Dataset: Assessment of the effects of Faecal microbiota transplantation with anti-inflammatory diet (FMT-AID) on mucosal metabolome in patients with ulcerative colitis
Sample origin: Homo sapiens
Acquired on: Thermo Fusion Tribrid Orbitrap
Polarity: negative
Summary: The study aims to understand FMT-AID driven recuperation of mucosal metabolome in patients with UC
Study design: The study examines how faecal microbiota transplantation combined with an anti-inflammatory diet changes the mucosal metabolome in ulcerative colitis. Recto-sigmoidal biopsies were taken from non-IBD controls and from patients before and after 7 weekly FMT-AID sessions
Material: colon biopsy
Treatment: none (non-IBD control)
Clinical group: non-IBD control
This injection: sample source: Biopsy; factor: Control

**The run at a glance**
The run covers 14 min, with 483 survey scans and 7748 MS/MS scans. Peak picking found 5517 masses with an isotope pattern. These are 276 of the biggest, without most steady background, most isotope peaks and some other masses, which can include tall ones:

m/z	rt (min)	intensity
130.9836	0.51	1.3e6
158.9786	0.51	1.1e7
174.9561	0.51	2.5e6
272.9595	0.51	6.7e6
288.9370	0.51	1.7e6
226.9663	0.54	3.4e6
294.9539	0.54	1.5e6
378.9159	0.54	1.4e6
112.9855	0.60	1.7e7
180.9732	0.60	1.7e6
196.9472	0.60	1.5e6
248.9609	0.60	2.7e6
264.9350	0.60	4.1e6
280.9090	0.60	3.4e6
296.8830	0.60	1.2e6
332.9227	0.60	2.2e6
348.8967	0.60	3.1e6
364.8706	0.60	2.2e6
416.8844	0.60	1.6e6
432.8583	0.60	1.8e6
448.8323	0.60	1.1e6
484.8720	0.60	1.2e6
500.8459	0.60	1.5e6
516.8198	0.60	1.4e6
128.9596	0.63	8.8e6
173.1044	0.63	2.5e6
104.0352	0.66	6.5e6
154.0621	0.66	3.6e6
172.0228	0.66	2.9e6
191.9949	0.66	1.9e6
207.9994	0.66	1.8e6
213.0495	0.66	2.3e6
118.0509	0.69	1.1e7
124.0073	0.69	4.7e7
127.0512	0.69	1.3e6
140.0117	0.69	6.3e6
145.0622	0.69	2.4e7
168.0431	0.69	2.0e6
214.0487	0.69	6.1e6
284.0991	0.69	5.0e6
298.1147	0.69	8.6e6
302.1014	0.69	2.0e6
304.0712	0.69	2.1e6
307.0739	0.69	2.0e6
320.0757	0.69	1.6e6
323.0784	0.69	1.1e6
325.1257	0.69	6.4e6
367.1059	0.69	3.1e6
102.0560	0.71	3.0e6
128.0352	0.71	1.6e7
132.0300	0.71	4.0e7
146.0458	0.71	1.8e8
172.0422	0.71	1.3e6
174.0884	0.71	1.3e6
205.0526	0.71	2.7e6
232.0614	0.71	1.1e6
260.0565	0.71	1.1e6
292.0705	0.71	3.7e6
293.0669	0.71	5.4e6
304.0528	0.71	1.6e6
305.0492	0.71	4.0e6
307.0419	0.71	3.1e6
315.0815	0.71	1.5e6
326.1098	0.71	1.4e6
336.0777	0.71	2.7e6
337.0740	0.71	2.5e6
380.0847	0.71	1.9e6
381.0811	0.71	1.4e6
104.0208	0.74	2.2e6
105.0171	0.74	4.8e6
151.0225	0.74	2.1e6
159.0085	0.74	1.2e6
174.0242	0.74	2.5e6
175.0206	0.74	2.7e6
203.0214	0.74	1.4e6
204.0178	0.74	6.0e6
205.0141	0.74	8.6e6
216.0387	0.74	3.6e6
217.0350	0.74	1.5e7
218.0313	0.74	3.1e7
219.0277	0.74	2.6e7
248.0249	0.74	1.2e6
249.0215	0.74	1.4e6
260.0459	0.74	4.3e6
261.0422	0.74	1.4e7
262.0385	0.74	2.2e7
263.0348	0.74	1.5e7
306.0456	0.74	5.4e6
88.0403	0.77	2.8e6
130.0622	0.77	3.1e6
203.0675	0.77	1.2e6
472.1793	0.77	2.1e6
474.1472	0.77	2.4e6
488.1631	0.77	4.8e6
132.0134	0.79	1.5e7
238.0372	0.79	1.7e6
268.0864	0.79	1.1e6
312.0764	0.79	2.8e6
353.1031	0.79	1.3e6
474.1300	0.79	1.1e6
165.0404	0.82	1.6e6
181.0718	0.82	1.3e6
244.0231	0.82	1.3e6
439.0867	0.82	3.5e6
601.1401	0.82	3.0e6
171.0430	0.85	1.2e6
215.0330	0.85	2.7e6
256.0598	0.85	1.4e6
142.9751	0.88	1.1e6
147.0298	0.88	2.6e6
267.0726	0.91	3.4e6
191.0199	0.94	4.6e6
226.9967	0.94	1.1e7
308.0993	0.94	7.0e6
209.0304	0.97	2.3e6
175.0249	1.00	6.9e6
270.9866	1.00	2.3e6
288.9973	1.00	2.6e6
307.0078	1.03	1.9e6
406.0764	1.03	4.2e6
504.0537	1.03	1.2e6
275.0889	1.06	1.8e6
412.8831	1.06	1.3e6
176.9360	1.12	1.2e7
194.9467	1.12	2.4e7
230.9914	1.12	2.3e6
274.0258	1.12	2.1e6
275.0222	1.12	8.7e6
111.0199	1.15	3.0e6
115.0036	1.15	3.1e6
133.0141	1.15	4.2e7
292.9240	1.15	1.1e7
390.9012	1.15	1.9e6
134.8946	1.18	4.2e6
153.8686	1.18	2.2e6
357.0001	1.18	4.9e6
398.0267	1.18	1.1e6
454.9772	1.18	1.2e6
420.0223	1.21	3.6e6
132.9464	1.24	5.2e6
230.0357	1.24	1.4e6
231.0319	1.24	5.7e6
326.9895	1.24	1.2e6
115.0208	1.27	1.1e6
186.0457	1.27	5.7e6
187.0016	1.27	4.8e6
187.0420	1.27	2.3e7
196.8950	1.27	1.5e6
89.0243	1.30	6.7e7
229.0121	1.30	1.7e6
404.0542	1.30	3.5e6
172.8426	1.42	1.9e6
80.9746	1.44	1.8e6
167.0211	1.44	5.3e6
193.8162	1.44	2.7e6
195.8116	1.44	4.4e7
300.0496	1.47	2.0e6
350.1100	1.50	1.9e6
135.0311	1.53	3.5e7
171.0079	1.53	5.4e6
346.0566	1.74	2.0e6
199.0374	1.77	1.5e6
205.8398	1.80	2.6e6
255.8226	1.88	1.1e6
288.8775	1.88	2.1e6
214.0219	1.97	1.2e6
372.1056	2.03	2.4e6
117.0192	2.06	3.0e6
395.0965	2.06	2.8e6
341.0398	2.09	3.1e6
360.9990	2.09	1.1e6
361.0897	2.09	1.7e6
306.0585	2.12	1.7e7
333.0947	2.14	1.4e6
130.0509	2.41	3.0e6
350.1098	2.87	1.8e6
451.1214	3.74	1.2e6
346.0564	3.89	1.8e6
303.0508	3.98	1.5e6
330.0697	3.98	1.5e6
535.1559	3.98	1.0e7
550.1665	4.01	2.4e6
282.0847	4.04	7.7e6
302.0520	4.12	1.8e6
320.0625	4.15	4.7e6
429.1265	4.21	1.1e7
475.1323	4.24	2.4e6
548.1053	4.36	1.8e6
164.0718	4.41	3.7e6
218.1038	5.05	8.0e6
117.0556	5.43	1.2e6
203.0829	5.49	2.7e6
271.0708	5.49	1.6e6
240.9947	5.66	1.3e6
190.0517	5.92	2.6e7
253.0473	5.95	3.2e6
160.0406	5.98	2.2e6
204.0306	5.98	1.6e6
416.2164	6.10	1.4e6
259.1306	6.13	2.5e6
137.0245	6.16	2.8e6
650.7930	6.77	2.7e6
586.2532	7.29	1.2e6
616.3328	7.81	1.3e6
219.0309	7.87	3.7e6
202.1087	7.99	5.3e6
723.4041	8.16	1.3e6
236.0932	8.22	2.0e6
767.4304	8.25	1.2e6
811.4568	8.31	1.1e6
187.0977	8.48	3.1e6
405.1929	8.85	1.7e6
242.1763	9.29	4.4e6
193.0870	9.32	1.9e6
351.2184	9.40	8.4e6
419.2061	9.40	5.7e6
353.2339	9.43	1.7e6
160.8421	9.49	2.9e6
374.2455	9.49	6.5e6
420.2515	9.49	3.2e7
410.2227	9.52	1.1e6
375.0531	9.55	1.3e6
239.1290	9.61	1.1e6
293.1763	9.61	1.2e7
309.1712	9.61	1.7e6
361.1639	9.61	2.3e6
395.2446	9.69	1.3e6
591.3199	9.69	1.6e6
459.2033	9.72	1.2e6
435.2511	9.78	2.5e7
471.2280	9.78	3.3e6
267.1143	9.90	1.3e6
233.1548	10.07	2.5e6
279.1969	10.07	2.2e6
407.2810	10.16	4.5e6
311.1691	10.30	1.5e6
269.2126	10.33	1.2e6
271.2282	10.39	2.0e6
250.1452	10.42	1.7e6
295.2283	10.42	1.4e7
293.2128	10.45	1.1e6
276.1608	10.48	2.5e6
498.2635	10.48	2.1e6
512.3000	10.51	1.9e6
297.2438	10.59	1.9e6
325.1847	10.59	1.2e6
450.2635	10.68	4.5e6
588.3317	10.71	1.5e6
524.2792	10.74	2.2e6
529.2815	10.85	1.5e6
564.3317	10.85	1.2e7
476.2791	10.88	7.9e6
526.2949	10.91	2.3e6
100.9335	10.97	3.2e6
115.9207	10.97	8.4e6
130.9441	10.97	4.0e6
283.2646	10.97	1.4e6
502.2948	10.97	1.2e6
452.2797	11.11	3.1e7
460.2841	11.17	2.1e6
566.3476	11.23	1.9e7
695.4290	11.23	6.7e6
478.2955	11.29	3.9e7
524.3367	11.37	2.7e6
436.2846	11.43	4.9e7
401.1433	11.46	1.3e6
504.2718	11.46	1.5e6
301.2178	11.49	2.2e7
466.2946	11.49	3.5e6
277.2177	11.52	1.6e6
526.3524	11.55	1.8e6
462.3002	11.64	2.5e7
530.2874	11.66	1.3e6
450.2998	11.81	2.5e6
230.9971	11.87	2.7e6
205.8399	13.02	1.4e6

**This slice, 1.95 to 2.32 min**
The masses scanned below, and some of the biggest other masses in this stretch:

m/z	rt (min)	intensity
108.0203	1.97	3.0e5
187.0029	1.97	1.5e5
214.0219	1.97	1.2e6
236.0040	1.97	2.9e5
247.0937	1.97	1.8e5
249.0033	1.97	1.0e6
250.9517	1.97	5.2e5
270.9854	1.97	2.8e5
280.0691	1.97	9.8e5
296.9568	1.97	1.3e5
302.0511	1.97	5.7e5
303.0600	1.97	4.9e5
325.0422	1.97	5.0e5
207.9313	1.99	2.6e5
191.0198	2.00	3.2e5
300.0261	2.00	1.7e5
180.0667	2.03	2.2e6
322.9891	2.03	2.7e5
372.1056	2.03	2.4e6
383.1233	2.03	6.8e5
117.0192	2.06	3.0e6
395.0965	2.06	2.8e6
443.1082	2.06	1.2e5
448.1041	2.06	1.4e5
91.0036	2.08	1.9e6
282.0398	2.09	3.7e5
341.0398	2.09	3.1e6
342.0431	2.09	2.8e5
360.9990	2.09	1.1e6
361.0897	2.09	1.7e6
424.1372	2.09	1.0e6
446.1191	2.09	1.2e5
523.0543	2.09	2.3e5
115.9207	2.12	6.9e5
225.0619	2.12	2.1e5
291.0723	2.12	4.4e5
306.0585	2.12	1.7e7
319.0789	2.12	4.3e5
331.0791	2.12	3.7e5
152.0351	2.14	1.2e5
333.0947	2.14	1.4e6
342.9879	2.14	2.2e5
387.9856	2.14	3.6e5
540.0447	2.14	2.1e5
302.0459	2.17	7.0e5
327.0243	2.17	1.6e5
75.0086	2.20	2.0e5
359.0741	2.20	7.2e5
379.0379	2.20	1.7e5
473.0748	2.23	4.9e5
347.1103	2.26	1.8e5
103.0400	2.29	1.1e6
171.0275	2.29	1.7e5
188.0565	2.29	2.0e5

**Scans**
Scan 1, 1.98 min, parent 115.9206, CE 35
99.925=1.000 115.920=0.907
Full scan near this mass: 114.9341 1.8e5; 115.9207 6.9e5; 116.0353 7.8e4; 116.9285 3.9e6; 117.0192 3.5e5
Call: Likely inorganic or metal-containing ion. (p = 0.65)

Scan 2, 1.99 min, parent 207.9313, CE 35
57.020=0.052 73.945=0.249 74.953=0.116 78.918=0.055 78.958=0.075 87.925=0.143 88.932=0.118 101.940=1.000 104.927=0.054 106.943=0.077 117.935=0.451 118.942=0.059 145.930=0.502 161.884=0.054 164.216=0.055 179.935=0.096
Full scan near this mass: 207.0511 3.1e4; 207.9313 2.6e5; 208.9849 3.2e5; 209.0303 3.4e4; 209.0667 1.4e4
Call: Likely inorganic or metal-containing ion. (p = 0.80)

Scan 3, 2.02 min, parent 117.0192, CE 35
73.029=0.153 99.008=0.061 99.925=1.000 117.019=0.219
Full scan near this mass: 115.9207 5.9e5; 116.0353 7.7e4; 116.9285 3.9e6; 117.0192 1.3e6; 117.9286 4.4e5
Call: Ion formula C4H5O4-; adduct and structure open. The spectrum may be mixed.

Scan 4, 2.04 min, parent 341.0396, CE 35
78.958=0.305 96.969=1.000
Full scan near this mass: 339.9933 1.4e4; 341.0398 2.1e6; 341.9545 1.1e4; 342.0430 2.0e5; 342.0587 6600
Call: Likely inorganic or metal-containing ion. (p = 0.80)

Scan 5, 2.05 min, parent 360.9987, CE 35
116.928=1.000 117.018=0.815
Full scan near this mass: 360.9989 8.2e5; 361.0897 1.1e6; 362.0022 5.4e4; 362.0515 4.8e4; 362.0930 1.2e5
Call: Likely inorganic or metal-containing ion. (p = 0.80) The spectrum may be mixed.

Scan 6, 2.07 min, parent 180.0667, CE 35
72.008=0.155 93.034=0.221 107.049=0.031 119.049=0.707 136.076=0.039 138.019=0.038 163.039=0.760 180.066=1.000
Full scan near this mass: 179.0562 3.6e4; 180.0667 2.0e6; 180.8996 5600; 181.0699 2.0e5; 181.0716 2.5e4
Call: Putatively Tyrosine (C9H11NO3, [M-H]-): NC(Cc1ccc(O)cc1)C(=O)O The spectrum does not separate it from 3-Hydroxyphenylalanine (NC(Cc1cccc(O)c1)C(=O)O). Belongs to Carboxylic acids and derivatives.
Peaks: 72.008 C2H2NO2- (C7H8O lost) | 93.034 C6H5O- (C3H5NO2 lost) | 107.049 C7H7O- (C2H3NO2 lost) | 119.049 C8H7O- (CH3NO2 lost) | 136.076 C8H10NO- (CO2 lost) | 163.039 C9H7O3- (NH3 lost) | 180.066 precursor

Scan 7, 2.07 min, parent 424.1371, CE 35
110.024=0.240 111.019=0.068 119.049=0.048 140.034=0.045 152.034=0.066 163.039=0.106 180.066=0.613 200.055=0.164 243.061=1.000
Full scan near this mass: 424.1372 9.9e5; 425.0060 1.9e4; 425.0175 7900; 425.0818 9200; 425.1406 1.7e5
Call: Ion C18H22N3O9-; neutral C18H23N3O9, RDBE 9; structure open.
Peaks: 110.024 C5H4NO2- | 111.019 C4H3N2O2- | 119.049 C8H7O- | 140.034 C6H6NO3- | 152.034 C7H6NO3- | 163.039 C9H7O3- | 180.066 C9H10NO3- | 200.055 C8H10NO5- | 243.061 C9H11N2O6- (C9H11NO3 lost)

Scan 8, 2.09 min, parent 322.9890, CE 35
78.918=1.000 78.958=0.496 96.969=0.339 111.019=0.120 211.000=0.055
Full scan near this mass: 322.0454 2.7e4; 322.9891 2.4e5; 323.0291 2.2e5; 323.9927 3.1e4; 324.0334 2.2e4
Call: Likely inorganic or metal-containing ion. (p = 0.80)

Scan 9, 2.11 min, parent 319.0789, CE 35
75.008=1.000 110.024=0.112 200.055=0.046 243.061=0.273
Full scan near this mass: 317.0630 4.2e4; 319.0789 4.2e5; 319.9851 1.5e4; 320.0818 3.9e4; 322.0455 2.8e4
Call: Best ion formula, uncertain: C11H15N2O9-. (p = 0.89).
Peaks: 75.008 C2H3O3- | 110.024 C5H4NO2- | 200.055 C8H10NO5- (C3H5NO4 lost) | 243.061 C9H11N2O6- (C2H4O3 lost)

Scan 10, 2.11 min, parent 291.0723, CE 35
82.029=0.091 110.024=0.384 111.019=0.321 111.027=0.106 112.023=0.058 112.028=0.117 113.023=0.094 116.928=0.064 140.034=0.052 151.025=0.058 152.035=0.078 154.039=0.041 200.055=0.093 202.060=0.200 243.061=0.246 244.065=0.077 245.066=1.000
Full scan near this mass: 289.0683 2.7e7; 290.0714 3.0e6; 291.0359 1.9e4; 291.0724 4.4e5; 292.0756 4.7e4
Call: Losses from the precursor: CH2O2 to 245.066.

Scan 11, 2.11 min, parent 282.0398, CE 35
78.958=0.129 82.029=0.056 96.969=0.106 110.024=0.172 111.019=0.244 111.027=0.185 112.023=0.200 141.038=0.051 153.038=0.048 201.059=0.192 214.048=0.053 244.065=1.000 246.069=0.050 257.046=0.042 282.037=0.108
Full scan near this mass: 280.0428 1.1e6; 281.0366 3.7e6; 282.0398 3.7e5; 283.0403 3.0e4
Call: No annotation.

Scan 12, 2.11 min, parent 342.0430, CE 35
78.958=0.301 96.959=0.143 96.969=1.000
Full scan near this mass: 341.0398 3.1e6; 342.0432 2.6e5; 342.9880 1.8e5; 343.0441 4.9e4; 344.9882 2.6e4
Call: Likely inorganic or metal-containing ion. (p = 0.65)

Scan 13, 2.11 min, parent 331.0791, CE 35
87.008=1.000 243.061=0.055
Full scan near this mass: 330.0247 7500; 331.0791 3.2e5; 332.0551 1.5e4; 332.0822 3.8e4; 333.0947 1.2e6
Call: Best ion formula, uncertain: C12H15N2O9-. (p = 0.67).
Peaks: 87.008 C3H3O3- | 243.061 C9H11N2O6- (C3H4O3 lost)

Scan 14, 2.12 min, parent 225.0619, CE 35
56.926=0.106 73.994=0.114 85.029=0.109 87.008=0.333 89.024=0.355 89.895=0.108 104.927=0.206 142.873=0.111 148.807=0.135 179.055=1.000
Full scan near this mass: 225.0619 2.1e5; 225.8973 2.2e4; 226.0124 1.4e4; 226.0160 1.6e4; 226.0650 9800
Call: Ion formula C7H13O8-; adduct and structure open. (p = 1.00).
Peaks: 85.029 C4H5O2- (C3H8O6 lost) | 87.008 C3H3O3- (C4H10O5 lost) | 89.024 C3H5O3- (C4H8O5 lost) | 179.055 C6H11O6- (CH2O2 lost)

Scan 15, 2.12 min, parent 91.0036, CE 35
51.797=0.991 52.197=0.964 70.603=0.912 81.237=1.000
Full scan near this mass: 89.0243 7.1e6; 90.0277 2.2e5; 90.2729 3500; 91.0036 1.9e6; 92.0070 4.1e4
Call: Best ion formula, uncertain: C2H3O4-. A better scan would help confirm this.

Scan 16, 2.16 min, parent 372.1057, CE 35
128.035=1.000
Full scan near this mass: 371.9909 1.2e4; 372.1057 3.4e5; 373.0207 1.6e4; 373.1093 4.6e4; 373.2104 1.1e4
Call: Level 4: C14H19N3O9 | [M-H]-.
Peaks: 128.035 C5H6NO3-

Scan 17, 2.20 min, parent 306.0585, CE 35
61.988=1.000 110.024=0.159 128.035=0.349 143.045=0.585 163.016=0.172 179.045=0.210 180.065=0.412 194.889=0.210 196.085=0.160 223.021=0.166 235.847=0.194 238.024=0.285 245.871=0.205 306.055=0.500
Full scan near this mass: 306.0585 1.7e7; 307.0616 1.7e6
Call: No confident match or formula.

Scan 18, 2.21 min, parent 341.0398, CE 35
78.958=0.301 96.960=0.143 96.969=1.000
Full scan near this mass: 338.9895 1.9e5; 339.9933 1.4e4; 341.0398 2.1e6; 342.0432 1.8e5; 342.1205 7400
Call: Likely inorganic or metal-containing ion. (p = 0.80)

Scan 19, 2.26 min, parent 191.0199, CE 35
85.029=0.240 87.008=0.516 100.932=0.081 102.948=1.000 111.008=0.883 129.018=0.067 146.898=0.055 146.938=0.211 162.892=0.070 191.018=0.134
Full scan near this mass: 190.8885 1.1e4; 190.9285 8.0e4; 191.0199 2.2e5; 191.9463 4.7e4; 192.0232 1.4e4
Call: C6H8O7, seen as [M-H]-; assigned to Citric acid, O=C(O)CC(O)(CC(=O)O)C(=O)O. (p = 0.93). Likely class: Carboxylic acids and derivatives.
Possible structures for C6H8O7 [M-H]- (probability): Citric acid, O=C(O)CC(O)(CC(=O)O)C(=O)O 93% | other 7%
Peaks: 85.029 C4H5O2- (C2H2O5 lost) | 87.008 C3H3O3- (C3H4O4 lost) | 111.008 C5H3O3- (CH4O4 lost) | 129.018 C5H5O4- (CH2O3 lost) | 191.018 precursor

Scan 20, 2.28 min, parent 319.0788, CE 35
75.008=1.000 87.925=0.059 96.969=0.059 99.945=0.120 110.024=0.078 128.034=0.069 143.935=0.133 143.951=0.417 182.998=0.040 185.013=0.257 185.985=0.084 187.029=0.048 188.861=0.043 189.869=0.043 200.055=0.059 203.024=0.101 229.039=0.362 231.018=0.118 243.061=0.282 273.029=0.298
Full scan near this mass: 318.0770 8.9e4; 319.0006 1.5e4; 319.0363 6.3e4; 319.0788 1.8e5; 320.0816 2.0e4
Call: No annotation.

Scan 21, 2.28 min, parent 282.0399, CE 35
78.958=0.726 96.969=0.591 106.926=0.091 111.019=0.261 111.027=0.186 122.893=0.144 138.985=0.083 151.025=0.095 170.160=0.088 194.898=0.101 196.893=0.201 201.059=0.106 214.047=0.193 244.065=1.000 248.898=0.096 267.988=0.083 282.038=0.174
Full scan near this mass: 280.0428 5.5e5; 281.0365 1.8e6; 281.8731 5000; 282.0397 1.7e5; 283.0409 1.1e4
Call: Losses from the precursor: C8H13NO5 to 78.958.

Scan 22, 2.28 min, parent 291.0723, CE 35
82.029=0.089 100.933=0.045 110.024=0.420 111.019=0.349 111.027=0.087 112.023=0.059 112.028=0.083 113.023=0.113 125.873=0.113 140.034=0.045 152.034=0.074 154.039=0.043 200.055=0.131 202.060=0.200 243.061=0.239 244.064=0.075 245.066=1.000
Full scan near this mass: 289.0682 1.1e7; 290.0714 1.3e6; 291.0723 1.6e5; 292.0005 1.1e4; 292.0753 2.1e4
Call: Losses from the precursor: CH2O2 to 245.066.

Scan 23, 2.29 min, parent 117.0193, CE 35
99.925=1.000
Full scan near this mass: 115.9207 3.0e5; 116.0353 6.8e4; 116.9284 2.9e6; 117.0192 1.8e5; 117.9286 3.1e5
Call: Ion formula C4H5O4-; adduct and structure open. The spectrum may be mixed.

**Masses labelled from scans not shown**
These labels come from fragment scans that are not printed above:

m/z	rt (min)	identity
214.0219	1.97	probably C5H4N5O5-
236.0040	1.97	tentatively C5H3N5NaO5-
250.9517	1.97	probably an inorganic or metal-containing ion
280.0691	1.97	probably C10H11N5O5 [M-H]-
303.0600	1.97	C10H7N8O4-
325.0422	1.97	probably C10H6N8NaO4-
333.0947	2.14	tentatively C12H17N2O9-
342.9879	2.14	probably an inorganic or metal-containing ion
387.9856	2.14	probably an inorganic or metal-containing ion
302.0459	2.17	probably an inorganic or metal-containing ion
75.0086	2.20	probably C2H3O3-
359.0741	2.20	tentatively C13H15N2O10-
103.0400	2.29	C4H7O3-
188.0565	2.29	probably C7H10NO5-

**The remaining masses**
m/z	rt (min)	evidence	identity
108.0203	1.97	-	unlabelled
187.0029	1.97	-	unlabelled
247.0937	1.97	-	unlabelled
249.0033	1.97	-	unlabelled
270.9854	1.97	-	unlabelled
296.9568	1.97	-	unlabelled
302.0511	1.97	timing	probably [M+Na-2H]- of the molecule that gives 280.0691 (C10H11N5O5)
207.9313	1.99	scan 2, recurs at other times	probably an inorganic or metal-containing ion (perhaps background, or a peak's tail)
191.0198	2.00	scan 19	Citric acid, C6H8O7 [M-H]-
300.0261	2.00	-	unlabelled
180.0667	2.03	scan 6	putatively Tyrosine or an isomer, C9H11NO3 [M-H]-
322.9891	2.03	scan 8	probably an inorganic or metal-containing ion
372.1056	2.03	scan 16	probably C14H19N3O9 [M-H]-
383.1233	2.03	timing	probably [2M+Na-2H]- of the molecule that gives 180.0667 (putatively Tyrosine or an isomer)
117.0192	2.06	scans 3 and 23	probably C4H5O4- (the spectrum may be mixed)
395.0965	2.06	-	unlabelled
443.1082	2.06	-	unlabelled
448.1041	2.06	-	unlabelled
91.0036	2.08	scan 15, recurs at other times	tentatively C2H3O4- (perhaps background, or a peak's tail)
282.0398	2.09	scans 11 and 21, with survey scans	probably an isotope peak of 279.0395
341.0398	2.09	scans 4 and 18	probably an inorganic or metal-containing ion
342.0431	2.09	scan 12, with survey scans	probably an isotope peak of 341.0398
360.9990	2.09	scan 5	probably an inorganic or metal-containing ion
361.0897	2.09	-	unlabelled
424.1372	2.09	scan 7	C18H22N3O9-
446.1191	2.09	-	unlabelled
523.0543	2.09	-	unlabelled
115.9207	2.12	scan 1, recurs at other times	probably an inorganic or metal-containing ion (perhaps background, or a peak's tail)
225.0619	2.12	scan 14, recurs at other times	C7H13O8- (perhaps background, or a peak's tail)
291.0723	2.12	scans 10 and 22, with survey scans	probably an isotope peak of 289.0683
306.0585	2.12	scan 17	unlabelled
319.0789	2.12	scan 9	tentatively C11H15N2O9-
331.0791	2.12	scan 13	tentatively C12H15N2O9-
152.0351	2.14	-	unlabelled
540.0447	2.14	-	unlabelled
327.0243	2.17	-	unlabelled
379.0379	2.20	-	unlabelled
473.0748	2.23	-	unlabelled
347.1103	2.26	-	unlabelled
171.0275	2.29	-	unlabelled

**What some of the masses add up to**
- At 1.97 min, 2 masses probably come from one molecule, C10H11N5O5: 280.0691 [M-H]- and 302.0511 [M+Na-2H]-.
- At 2.03 min, 2 masses probably come from one molecule, putatively Tyrosine or an isomer (C9H11NO3): 180.0667 [M-H]- and 383.1233 [2M+Na-2H]-.